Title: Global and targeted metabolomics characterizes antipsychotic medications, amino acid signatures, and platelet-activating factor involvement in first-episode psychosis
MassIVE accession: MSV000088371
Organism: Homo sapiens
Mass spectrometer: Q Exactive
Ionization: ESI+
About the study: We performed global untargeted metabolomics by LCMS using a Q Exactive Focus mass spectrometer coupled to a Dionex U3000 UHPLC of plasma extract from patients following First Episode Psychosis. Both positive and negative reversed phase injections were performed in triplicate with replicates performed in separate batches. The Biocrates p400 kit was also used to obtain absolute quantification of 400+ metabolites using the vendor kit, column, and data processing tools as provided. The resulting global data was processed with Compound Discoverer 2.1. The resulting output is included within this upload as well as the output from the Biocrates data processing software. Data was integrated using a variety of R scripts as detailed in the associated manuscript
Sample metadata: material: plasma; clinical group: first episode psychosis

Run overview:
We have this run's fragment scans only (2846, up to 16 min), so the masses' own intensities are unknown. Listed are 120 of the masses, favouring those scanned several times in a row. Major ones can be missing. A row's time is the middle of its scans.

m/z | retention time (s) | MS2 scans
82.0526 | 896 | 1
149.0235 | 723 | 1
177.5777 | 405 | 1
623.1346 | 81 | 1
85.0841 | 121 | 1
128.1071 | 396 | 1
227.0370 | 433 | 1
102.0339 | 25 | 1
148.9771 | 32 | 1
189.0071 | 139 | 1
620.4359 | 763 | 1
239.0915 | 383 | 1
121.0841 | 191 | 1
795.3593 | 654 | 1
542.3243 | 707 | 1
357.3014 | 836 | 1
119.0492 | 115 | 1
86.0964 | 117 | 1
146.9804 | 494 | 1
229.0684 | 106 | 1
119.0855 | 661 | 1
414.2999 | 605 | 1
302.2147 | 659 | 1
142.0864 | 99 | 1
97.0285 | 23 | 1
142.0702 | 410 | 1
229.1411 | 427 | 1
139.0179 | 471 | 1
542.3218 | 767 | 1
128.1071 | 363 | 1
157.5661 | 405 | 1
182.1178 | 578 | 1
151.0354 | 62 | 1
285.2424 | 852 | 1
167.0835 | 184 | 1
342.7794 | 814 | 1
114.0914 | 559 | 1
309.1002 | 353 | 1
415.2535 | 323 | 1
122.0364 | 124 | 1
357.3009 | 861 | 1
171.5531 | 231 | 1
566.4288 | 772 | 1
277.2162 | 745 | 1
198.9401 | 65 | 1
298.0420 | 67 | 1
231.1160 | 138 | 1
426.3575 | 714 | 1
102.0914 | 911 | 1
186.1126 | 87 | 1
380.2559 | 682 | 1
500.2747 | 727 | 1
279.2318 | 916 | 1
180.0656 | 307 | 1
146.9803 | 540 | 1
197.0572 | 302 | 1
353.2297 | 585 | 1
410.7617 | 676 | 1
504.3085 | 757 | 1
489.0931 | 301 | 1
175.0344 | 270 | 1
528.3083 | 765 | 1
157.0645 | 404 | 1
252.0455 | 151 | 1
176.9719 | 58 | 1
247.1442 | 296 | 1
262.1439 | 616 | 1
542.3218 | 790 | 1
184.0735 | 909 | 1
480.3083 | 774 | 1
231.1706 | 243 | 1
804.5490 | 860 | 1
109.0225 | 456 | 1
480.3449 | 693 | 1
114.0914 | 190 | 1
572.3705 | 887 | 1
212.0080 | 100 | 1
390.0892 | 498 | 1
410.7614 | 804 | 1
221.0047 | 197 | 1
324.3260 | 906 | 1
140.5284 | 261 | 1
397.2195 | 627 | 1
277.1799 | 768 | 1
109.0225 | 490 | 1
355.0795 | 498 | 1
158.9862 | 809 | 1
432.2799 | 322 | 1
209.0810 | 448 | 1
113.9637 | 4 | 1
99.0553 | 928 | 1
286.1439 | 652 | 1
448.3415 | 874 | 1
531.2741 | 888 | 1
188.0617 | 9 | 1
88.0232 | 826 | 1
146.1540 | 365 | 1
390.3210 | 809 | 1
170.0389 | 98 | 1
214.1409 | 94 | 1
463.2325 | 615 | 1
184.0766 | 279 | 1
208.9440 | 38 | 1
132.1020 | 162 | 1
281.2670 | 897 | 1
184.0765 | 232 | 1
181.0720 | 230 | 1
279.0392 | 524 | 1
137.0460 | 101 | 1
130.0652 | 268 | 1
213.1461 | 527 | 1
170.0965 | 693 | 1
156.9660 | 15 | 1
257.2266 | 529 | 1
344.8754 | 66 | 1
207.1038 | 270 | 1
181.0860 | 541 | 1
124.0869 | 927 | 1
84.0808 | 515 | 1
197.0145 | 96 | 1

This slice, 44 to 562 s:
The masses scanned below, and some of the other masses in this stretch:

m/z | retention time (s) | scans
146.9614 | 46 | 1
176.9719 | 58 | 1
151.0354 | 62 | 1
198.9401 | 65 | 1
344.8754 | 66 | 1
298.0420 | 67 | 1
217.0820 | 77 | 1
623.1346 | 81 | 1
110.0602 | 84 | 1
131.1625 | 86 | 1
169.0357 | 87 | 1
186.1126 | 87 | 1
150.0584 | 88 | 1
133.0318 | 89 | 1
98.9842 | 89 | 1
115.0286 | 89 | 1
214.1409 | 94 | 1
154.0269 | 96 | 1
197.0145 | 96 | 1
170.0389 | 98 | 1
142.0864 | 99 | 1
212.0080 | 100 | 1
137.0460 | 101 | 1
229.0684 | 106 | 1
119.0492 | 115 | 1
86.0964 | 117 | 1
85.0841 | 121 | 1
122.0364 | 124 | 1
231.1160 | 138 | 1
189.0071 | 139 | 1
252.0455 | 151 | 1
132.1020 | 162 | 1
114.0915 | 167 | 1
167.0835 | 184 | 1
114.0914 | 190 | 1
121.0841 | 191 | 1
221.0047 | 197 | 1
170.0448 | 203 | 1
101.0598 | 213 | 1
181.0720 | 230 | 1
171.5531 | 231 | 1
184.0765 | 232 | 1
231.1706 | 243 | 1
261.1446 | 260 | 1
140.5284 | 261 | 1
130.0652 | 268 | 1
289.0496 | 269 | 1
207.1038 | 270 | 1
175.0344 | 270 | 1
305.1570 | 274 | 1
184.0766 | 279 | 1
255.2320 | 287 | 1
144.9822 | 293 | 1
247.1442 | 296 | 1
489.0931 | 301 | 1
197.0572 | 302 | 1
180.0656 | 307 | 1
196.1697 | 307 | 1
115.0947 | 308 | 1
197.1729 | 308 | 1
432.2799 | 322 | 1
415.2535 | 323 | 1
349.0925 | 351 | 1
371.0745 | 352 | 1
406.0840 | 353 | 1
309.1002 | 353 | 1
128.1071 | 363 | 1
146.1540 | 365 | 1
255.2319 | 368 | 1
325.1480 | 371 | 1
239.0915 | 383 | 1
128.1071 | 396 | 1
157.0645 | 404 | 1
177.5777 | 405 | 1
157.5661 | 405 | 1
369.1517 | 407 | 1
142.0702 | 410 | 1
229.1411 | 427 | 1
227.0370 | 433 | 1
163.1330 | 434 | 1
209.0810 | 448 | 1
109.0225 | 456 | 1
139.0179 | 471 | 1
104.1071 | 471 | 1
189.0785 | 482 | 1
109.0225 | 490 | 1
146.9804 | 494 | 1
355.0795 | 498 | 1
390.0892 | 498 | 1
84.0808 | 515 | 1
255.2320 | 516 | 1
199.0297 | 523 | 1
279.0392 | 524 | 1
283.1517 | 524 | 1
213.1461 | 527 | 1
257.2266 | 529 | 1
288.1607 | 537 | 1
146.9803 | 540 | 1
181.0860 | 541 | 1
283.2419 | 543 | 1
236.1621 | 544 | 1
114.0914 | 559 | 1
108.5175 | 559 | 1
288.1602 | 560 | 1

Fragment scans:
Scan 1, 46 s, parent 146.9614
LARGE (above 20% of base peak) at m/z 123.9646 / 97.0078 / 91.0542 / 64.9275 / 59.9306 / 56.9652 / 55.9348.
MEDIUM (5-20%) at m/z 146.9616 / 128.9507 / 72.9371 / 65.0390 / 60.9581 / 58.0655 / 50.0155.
Likely inorganic or metal-containing ion. Estimated probability 0.80.

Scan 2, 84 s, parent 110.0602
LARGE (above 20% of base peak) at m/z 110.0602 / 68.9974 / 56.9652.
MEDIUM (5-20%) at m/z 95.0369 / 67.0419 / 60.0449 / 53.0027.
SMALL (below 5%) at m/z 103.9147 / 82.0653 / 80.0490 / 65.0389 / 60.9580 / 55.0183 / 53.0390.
Ion formula C6H8NO+; adduct and structure open.

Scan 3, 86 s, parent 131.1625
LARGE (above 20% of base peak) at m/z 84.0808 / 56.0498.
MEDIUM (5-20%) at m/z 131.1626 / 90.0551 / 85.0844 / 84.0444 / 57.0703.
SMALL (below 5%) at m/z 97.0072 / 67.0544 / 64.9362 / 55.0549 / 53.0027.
Unknown.

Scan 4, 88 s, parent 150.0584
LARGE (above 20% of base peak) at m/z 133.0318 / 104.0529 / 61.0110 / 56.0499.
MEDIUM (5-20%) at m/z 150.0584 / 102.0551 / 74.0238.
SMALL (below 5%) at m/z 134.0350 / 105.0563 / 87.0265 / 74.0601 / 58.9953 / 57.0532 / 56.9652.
Level 2: Methionine | C5H11NO2S | [M+H]+ | CSCCC(N)C(=O)O. Compound class: Organic acids and derivatives > Carboxylic acids and derivatives.
Annotated peaks: 56.0499 C3H6N+ loss of C2H6O2S | 58.9953 C2H3S+ loss of C3H9NO2 | 61.0110 C2H5S+ loss of C3H7NO2 | 74.0238 C2H4NO2+ loss of C3H8S | 74.0601 C3H8NO+ loss of C2H4OS | 87.0265 C4H7S+ loss of CH5NO2 | 102.0551 C4H8NO2+ loss of CH4S | 104.0529 C4H10NS+ loss of CH2O2 | 133.0318 C5H9O2S+ loss of NH3 | 150.0584 C5H12NO2S+ precursor

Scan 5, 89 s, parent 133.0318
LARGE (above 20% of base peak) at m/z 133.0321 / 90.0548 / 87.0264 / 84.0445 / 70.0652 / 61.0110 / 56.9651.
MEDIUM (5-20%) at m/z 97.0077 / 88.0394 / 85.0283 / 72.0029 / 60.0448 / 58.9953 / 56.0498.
Appears at about the same time as scan 4, and the two masses fit one molecule, C5H11NO2S, as [M+H]+ there and [M+H-NH3]+ here. From this scan alone: Neutral losses: CH2O2 to 87.0264, CH4S to 85.0283. Low-mass fragments fit 85.0283 C4H5O2+, 60.0448 C2H6NO+, 56.0498 C3H6N+.

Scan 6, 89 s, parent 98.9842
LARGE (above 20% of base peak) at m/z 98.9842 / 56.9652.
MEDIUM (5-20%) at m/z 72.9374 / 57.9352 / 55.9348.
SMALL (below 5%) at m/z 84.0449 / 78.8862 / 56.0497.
Likely inorganic or metal-containing ion. Estimated probability 0.80.

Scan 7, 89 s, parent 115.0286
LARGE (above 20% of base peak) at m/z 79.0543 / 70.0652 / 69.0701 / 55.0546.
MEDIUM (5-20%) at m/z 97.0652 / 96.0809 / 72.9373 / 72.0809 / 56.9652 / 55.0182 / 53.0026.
Low-mass fragments fit 55.0182 C3H3O+.

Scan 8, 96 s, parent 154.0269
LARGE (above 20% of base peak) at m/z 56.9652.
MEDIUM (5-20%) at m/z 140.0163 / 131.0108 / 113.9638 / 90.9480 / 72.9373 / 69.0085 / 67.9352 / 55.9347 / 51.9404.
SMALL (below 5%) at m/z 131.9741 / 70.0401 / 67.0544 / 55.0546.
Likely inorganic or metal-containing ion. Estimated probability 0.80.

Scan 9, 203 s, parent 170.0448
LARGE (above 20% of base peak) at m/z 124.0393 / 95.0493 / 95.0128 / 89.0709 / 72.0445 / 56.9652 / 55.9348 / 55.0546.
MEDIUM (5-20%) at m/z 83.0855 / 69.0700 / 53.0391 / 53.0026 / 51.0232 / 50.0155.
Tentatively N-(2-furoyl)glycine, O=C(O)CNC(=O)c1ccco1 (C7H7NO4, [M+H]+). Estimated probability 0.61.
Possible structures for C7H7NO4 [M+H]+ (probability): N-(2-furoyl)glycine, O=C(O)CNC(=O)c1ccco1: 61% | not listed: 39%
Annotated peaks: 51.0232 C4H3+ | 53.0026 C3HO+ | 53.0391 C4H5+ | 55.0546 C4H7+ | 72.0445 C3H6NO+ loss of C4H2O3 | 95.0128 C5H3O2+ loss of C2H5NO2 | 95.0493 C6H7O+ loss of CHNO3 | 124.0393 C6H6NO2+ loss of CH2O2

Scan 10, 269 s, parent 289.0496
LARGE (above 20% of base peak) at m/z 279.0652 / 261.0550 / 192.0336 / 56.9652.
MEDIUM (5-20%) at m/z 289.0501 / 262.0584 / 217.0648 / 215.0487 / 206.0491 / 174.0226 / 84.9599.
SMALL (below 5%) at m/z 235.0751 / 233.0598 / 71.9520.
Likely calcium adduct ion: CaC12H13N2O4+. Estimated probability 0.65.

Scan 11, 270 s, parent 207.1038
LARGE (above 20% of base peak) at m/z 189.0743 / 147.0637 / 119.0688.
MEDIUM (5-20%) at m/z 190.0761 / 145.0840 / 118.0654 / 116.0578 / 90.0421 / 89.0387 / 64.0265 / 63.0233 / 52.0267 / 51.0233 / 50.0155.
Low-mass fragments fit 63.0233 C5H3+, 51.0233 C4H3+.

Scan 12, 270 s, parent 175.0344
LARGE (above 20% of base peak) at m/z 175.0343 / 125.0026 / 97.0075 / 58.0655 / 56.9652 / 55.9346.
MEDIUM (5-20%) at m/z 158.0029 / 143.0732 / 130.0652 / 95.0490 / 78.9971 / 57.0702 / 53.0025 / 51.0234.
Low-mass fragments fit 95.0490 C6H7O+.

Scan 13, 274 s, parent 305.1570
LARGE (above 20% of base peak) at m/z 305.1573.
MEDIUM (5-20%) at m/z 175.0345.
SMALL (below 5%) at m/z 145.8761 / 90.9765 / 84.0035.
Ion formula C12H26NaO7+; adduct and structure open. This ion alone may not settle the call.

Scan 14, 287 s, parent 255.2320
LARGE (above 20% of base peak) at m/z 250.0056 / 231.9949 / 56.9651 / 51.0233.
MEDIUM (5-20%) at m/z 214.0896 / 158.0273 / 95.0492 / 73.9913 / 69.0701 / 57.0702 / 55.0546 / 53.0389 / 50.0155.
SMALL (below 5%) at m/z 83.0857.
Ion formula probably C16H31O2+. This spectrum alone may not be enough to confirm it. Some main peaks are unassigned, so the spectrum may be mixed.

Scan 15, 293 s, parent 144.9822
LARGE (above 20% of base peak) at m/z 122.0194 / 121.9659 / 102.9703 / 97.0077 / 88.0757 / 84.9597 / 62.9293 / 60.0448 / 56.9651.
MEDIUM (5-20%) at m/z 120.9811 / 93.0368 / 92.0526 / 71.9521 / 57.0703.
Likely inorganic or metal-containing ion. Estimated probability 0.80.

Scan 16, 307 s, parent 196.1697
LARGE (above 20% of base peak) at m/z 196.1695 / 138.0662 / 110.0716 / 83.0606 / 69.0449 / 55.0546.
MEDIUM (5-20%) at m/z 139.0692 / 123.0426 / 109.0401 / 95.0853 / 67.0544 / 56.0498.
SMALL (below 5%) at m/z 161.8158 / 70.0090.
Ion formula C12H22NO+; adduct and structure open. This scan alone may not settle the call.

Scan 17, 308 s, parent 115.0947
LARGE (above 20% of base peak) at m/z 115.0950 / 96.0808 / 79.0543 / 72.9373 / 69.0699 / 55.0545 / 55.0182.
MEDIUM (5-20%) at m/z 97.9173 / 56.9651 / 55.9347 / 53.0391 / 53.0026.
Tentatively Caprolactam, OC1=NCCCCC1 (C6H11NO, [M+H]+). What was isolated is the M+1 isotope of that ion. Estimated probability 0.67.

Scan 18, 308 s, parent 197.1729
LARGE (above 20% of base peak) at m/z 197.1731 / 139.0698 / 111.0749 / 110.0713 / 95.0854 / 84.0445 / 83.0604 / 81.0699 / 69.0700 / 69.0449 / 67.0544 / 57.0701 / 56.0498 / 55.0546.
Ion formula C12H22NO+; adduct and structure open. What was isolated is the M+1 isotope of that ion. Estimated probability 0.97.

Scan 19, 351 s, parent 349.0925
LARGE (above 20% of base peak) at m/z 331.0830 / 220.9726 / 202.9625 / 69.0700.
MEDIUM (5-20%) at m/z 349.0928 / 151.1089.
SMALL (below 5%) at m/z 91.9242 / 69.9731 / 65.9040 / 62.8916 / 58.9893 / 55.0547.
Ion C12H22NaO8S+, likely [M+Na]+ of C12H22O8S; structure open. Estimated probability 0.85.
Annotated peaks: 55.0547 C4H7+ | 69.0700 C5H9+ | 151.1089 C8H16NaO+ | 202.9625 C4H4NaO6S+ | 220.9726 C4H6NaO7S+ | 331.0830 C12H20NaO7S+ loss of H2O | 349.0928 C12H22NaO8S+ precursor

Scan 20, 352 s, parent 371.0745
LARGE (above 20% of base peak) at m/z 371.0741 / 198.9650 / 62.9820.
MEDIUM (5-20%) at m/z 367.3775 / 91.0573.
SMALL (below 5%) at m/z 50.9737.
Elutes with scan 19, and together they fit one molecule, C12H22O8S, as [M+Na]+ there and [M+2Na-H]+ here. From this scan alone: Likely inorganic or metal-containing ion. Estimated probability 0.65.

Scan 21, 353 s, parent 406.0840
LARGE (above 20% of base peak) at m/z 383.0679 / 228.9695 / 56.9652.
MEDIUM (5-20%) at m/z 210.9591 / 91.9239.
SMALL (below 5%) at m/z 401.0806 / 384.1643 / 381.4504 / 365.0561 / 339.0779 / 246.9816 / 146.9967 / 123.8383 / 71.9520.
Likely inorganic or metal-containing ion. Estimated probability 0.80.

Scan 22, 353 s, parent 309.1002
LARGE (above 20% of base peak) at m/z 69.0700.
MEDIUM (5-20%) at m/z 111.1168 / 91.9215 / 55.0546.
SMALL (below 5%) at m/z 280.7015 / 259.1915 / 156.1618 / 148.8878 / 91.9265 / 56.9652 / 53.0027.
Formula candidates: C12H21O7S+, score 0.72. The first would be C12H20O7S as [M+H]+. Assuming C12H21O7S+: peaks explained: 111.1168 C8H15+, 69.0700 C5H9+, 55.0546 C4H7+.

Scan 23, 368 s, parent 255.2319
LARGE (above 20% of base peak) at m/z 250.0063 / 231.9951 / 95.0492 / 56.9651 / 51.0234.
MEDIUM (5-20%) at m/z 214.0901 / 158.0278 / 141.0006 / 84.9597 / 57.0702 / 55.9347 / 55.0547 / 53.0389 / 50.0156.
Ion formula probably C16H31O2+. This spectrum alone may not be enough to confirm it. Some main peaks are unassigned, so the spectrum may be mixed.

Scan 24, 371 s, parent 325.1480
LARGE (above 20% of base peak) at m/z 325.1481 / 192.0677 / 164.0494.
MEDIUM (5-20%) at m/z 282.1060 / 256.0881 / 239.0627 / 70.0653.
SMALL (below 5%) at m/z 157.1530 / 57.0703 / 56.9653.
Tentatively CSc1ccc2c(c1)N=C(N1CCNCC1)c1ccccc1N2 (C18H20N4S, [M+H]+). Estimated probability 0.59.
Possible structures for C18H20N4S [M+H]+ (probability): CSc1ccc2c(c1)N=C(N1CCNCC1)c1ccccc1N2: 59% | not listed: 41%
Annotated peaks: 57.0703 C4H9+ | 70.0653 C4H8N+ | 192.0677 C13H8N2+• | 282.1060 C16H16N3S+ loss of C2H5N | 325.1481 C18H21N4S+ precursor

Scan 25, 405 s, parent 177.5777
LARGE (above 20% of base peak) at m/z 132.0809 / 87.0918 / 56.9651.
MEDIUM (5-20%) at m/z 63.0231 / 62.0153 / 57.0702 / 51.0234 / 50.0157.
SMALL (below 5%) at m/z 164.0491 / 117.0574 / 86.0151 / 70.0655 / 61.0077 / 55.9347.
Unknown.

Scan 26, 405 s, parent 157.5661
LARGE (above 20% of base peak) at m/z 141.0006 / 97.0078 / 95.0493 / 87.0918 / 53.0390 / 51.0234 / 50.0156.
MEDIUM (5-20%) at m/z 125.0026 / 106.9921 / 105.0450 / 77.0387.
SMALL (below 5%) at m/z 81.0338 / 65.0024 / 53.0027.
No confident match or formula.

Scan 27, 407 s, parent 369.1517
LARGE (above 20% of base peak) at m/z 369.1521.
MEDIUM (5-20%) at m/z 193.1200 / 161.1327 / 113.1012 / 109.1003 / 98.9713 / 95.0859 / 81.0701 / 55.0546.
Ion formula probably C16H26NaO8+. Estimated probability 0.71.
Annotated peaks: 55.0546 C4H7+ | 81.0701 C6H9+ | 95.0859 C7H11+ | 161.1327 C12H17+ | 193.1200 C10H18NaO2+ | 369.1521 C16H26NaO8+ precursor

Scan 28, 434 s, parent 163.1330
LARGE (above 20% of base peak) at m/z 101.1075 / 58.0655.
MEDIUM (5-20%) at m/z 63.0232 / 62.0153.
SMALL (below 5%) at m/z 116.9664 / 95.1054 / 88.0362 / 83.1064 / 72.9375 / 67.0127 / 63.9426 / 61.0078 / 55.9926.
Ion formula probably C8H19O3+. This ion alone may not settle the call. Some main peaks are unassigned, so the spectrum may be mixed.

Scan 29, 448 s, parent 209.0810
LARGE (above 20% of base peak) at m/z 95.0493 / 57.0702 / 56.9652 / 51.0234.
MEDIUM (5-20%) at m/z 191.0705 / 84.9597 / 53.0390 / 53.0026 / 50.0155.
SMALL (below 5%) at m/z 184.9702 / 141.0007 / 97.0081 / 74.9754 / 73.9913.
Ion formula probably C11H13O4+. This ion alone may not settle the call. Estimated probability 0.73.
Annotated peaks: 50.0155 C4H2+• | 51.0234 C4H3+ | 53.0026 C3HO+ | 53.0390 C4H5+ | 57.0702 C4H9+ | 95.0493 C6H7O+ | 191.0705 C11H11O3+ loss of H2O

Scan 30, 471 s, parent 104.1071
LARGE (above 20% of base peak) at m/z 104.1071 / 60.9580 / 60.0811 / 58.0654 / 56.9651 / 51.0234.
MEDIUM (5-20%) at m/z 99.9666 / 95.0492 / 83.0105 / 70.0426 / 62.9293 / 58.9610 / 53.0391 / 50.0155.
Ion formula C5H14NO+; adduct and structure open. Possibly formed in the source.

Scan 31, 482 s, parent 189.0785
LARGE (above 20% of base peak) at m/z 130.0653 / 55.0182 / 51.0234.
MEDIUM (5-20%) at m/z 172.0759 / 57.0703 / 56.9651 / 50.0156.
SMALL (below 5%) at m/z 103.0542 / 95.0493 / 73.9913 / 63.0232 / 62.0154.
Low-mass fragments fit 130.0653 C9H8N+, 57.0703 C4H9+, 55.0182 C3H3O+, 51.0234 C4H3+. Commonly read as 130.0653 (indole methylene), though other structures fit.

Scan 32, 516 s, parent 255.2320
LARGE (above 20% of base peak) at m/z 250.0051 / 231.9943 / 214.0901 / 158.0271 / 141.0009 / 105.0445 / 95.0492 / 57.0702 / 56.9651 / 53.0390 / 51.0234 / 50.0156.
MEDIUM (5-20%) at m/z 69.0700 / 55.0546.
Ion formula C16H31O2+; adduct and structure open. This scan alone may not settle the call. Some main peaks are unassigned, so the spectrum may be mixed.

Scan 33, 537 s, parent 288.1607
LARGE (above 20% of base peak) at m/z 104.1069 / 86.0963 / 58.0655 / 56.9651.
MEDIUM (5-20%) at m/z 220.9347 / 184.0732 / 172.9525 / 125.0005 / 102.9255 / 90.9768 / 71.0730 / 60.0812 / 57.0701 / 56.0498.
Low-mass fragments fit 104.1069 C5H14NO+, 86.0963 C5H12N+, 60.0812 C3H10N+, 58.0655 C3H8N+, 57.0701 C4H9+, 56.0498 C3H6N+. Commonly read as 104.1069 (choline), though other structures fit.

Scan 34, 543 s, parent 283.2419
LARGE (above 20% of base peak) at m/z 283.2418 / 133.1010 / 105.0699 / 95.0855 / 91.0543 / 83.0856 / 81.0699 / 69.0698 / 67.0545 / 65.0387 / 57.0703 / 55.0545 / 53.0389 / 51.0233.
Ion formula probably C21H31+. Estimated probability 0.66.
Annotated peaks: 51.0233 C4H3+ | 53.0389 C4H5+ | 55.0545 C4H7+ | 57.0703 C4H9+ | 65.0387 C5H5+ | 67.0545 C5H7+ | 69.0698 C5H9+ | 81.0699 C6H9+ | 83.0856 C6H11+ | 91.0543 C7H7+ | 95.0855 C7H11+ | 105.0699 C8H9+ | 133.1010 C10H13+ | 283.2418 C21H31+ precursor

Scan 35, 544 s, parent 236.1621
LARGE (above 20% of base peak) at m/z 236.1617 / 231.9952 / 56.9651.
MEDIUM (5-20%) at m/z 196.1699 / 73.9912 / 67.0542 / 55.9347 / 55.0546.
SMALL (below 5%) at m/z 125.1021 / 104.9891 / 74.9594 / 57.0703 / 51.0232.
Low-mass fragments fit 67.0542 C5H7+, 55.0546 C4H7+.

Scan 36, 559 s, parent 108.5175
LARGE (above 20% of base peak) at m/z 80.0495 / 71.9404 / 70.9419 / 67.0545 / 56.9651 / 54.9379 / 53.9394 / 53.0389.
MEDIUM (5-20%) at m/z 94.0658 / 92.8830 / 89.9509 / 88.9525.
Likely inorganic or metal-containing ion. Estimated probability 0.80.

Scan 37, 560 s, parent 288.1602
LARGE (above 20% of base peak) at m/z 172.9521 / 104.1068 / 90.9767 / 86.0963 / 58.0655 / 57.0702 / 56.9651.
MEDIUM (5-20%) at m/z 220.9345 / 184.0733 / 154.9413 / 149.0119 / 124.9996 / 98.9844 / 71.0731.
Low-mass fragments fit 104.1068 C5H14NO+, 86.0963 C5H12N+, 58.0655 C3H8N+, 57.0702 C4H9+. Commonly read as 104.1068 (choline), though other structures fit.

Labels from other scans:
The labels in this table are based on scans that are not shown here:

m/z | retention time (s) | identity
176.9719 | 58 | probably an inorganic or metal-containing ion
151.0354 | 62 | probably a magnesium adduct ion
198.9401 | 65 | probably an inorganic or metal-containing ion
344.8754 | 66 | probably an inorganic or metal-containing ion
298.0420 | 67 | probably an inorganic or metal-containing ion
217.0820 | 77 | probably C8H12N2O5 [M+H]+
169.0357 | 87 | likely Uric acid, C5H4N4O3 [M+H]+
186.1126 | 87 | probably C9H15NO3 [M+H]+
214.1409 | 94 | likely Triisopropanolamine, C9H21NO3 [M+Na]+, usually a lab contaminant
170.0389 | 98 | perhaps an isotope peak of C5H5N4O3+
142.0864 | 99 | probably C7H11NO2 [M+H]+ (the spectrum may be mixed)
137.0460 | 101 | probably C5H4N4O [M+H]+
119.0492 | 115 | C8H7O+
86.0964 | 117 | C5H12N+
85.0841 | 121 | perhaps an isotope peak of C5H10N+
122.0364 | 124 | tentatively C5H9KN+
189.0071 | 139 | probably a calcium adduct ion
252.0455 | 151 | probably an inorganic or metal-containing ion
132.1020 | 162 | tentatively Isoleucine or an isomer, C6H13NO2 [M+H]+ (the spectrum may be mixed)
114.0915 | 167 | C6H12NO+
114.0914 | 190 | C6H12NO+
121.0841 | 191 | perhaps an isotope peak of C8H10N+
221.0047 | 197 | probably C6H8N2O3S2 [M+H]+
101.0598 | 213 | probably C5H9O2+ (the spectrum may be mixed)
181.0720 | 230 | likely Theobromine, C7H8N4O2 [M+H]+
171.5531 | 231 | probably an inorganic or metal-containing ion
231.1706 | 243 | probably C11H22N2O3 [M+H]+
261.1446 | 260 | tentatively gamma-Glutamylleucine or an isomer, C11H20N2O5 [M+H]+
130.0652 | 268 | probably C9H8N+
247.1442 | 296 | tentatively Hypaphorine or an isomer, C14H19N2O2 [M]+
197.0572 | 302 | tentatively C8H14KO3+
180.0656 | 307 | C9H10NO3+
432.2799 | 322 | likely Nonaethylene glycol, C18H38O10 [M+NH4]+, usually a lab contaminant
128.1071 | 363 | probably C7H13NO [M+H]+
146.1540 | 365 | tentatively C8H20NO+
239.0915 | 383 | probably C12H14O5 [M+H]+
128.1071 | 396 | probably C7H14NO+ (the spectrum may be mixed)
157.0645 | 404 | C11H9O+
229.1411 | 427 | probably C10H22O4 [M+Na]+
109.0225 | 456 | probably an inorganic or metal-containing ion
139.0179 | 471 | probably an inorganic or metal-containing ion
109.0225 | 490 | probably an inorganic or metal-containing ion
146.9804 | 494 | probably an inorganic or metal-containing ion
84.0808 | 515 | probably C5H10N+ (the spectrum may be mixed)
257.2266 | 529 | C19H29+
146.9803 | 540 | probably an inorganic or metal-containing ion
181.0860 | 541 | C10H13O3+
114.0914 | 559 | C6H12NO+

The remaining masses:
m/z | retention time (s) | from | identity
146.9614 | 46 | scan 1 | probably an inorganic or metal-containing ion
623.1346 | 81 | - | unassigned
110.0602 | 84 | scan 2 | probably C6H8NO+
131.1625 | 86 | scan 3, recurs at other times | unassigned (perhaps background, or a peak's tail)
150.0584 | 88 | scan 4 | putatively Methionine, C5H11NO2S [M+H]+
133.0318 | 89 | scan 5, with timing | probably [M+H-NH3]+ of the molecule that gives 150.0584 (putatively Methionine)
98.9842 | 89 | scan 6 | probably an inorganic or metal-containing ion
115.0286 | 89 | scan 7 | unassigned
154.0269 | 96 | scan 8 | probably an inorganic or metal-containing ion
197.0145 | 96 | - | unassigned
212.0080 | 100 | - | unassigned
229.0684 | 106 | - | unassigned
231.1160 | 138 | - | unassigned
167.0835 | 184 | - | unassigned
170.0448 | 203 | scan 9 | tentatively N-(2-furoyl)glycine, C7H7NO4 [M+H]+
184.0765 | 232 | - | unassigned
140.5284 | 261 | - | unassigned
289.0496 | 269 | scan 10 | probably a calcium adduct ion
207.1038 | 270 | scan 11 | unassigned
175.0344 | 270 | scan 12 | unassigned
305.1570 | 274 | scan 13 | probably C12H26NaO7+
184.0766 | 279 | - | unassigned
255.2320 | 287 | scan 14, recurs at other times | tentatively C16H31O2+ (the spectrum may be mixed) (perhaps background, or a peak's tail)
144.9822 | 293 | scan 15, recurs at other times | probably an inorganic or metal-containing ion (perhaps background, or a peak's tail)
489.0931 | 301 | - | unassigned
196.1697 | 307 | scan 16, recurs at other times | probably C12H22NO+ (perhaps background, or a peak's tail)
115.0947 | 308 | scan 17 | perhaps an isotope peak of C6H12NO+
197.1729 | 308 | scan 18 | perhaps an isotope peak of C12H22NO+
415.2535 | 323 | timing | probably [M+H]+ of the molecule that gives 432.2799 (likely Nonaethylene glycol), usually a lab contaminant
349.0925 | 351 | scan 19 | probably C12H22O8S [M+Na]+
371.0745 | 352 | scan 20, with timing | probably [M+2Na-H]+ of the molecule that gives 349.0925 (C12H22O8S)
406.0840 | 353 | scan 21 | probably an inorganic or metal-containing ion
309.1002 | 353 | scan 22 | unassigned
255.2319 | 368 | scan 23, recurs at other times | tentatively C16H31O2+ (the spectrum may be mixed) (perhaps background, or a peak's tail)
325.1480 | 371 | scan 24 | tentatively CSc1ccc2c(c1)N=C(N1CCNCC1)c1ccccc1N2, C18H20N4S [M+H]+
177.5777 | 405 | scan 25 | unassigned
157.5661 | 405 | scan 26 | unassigned
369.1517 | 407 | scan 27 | tentatively C16H26NaO8+
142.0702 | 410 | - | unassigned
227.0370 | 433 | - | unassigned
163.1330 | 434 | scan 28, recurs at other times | tentatively C8H19O3+ (the spectrum may be mixed) (perhaps background, or a peak's tail)
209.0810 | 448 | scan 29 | tentatively C11H13O4+
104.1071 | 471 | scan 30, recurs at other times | probably C5H14NO+ (perhaps background, or a peak's tail)
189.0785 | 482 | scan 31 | unassigned
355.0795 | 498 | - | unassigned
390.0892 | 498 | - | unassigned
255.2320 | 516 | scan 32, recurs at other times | probably C16H31O2+ (the spectrum may be mixed) (perhaps background, or a peak's tail)
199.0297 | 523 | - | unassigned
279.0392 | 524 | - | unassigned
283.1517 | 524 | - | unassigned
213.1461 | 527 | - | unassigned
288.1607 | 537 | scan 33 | unassigned
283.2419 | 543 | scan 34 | tentatively C21H31+
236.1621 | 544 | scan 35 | unassigned
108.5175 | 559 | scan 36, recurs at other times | probably an inorganic or metal-containing ion (perhaps background, or a peak's tail)
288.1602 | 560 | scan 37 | unassigned

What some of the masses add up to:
- At 88 s, 2 masses probably come from one molecule, putatively Methionine (C5H11NO2S): 150.0584 [M+H]+ and 133.0318 [M+H-NH3]+.
- At 322 s, 2 masses probably come from one molecule, likely Nonaethylene glycol (C18H38O10), usually a lab contaminant: 432.2799 [M+NH4]+ and 415.2535 [M+H]+.
- At 351 s, 2 masses probably come from one molecule, C12H22O8S: 349.0925 [M+Na]+ and 371.0745 [M+2Na-H]+.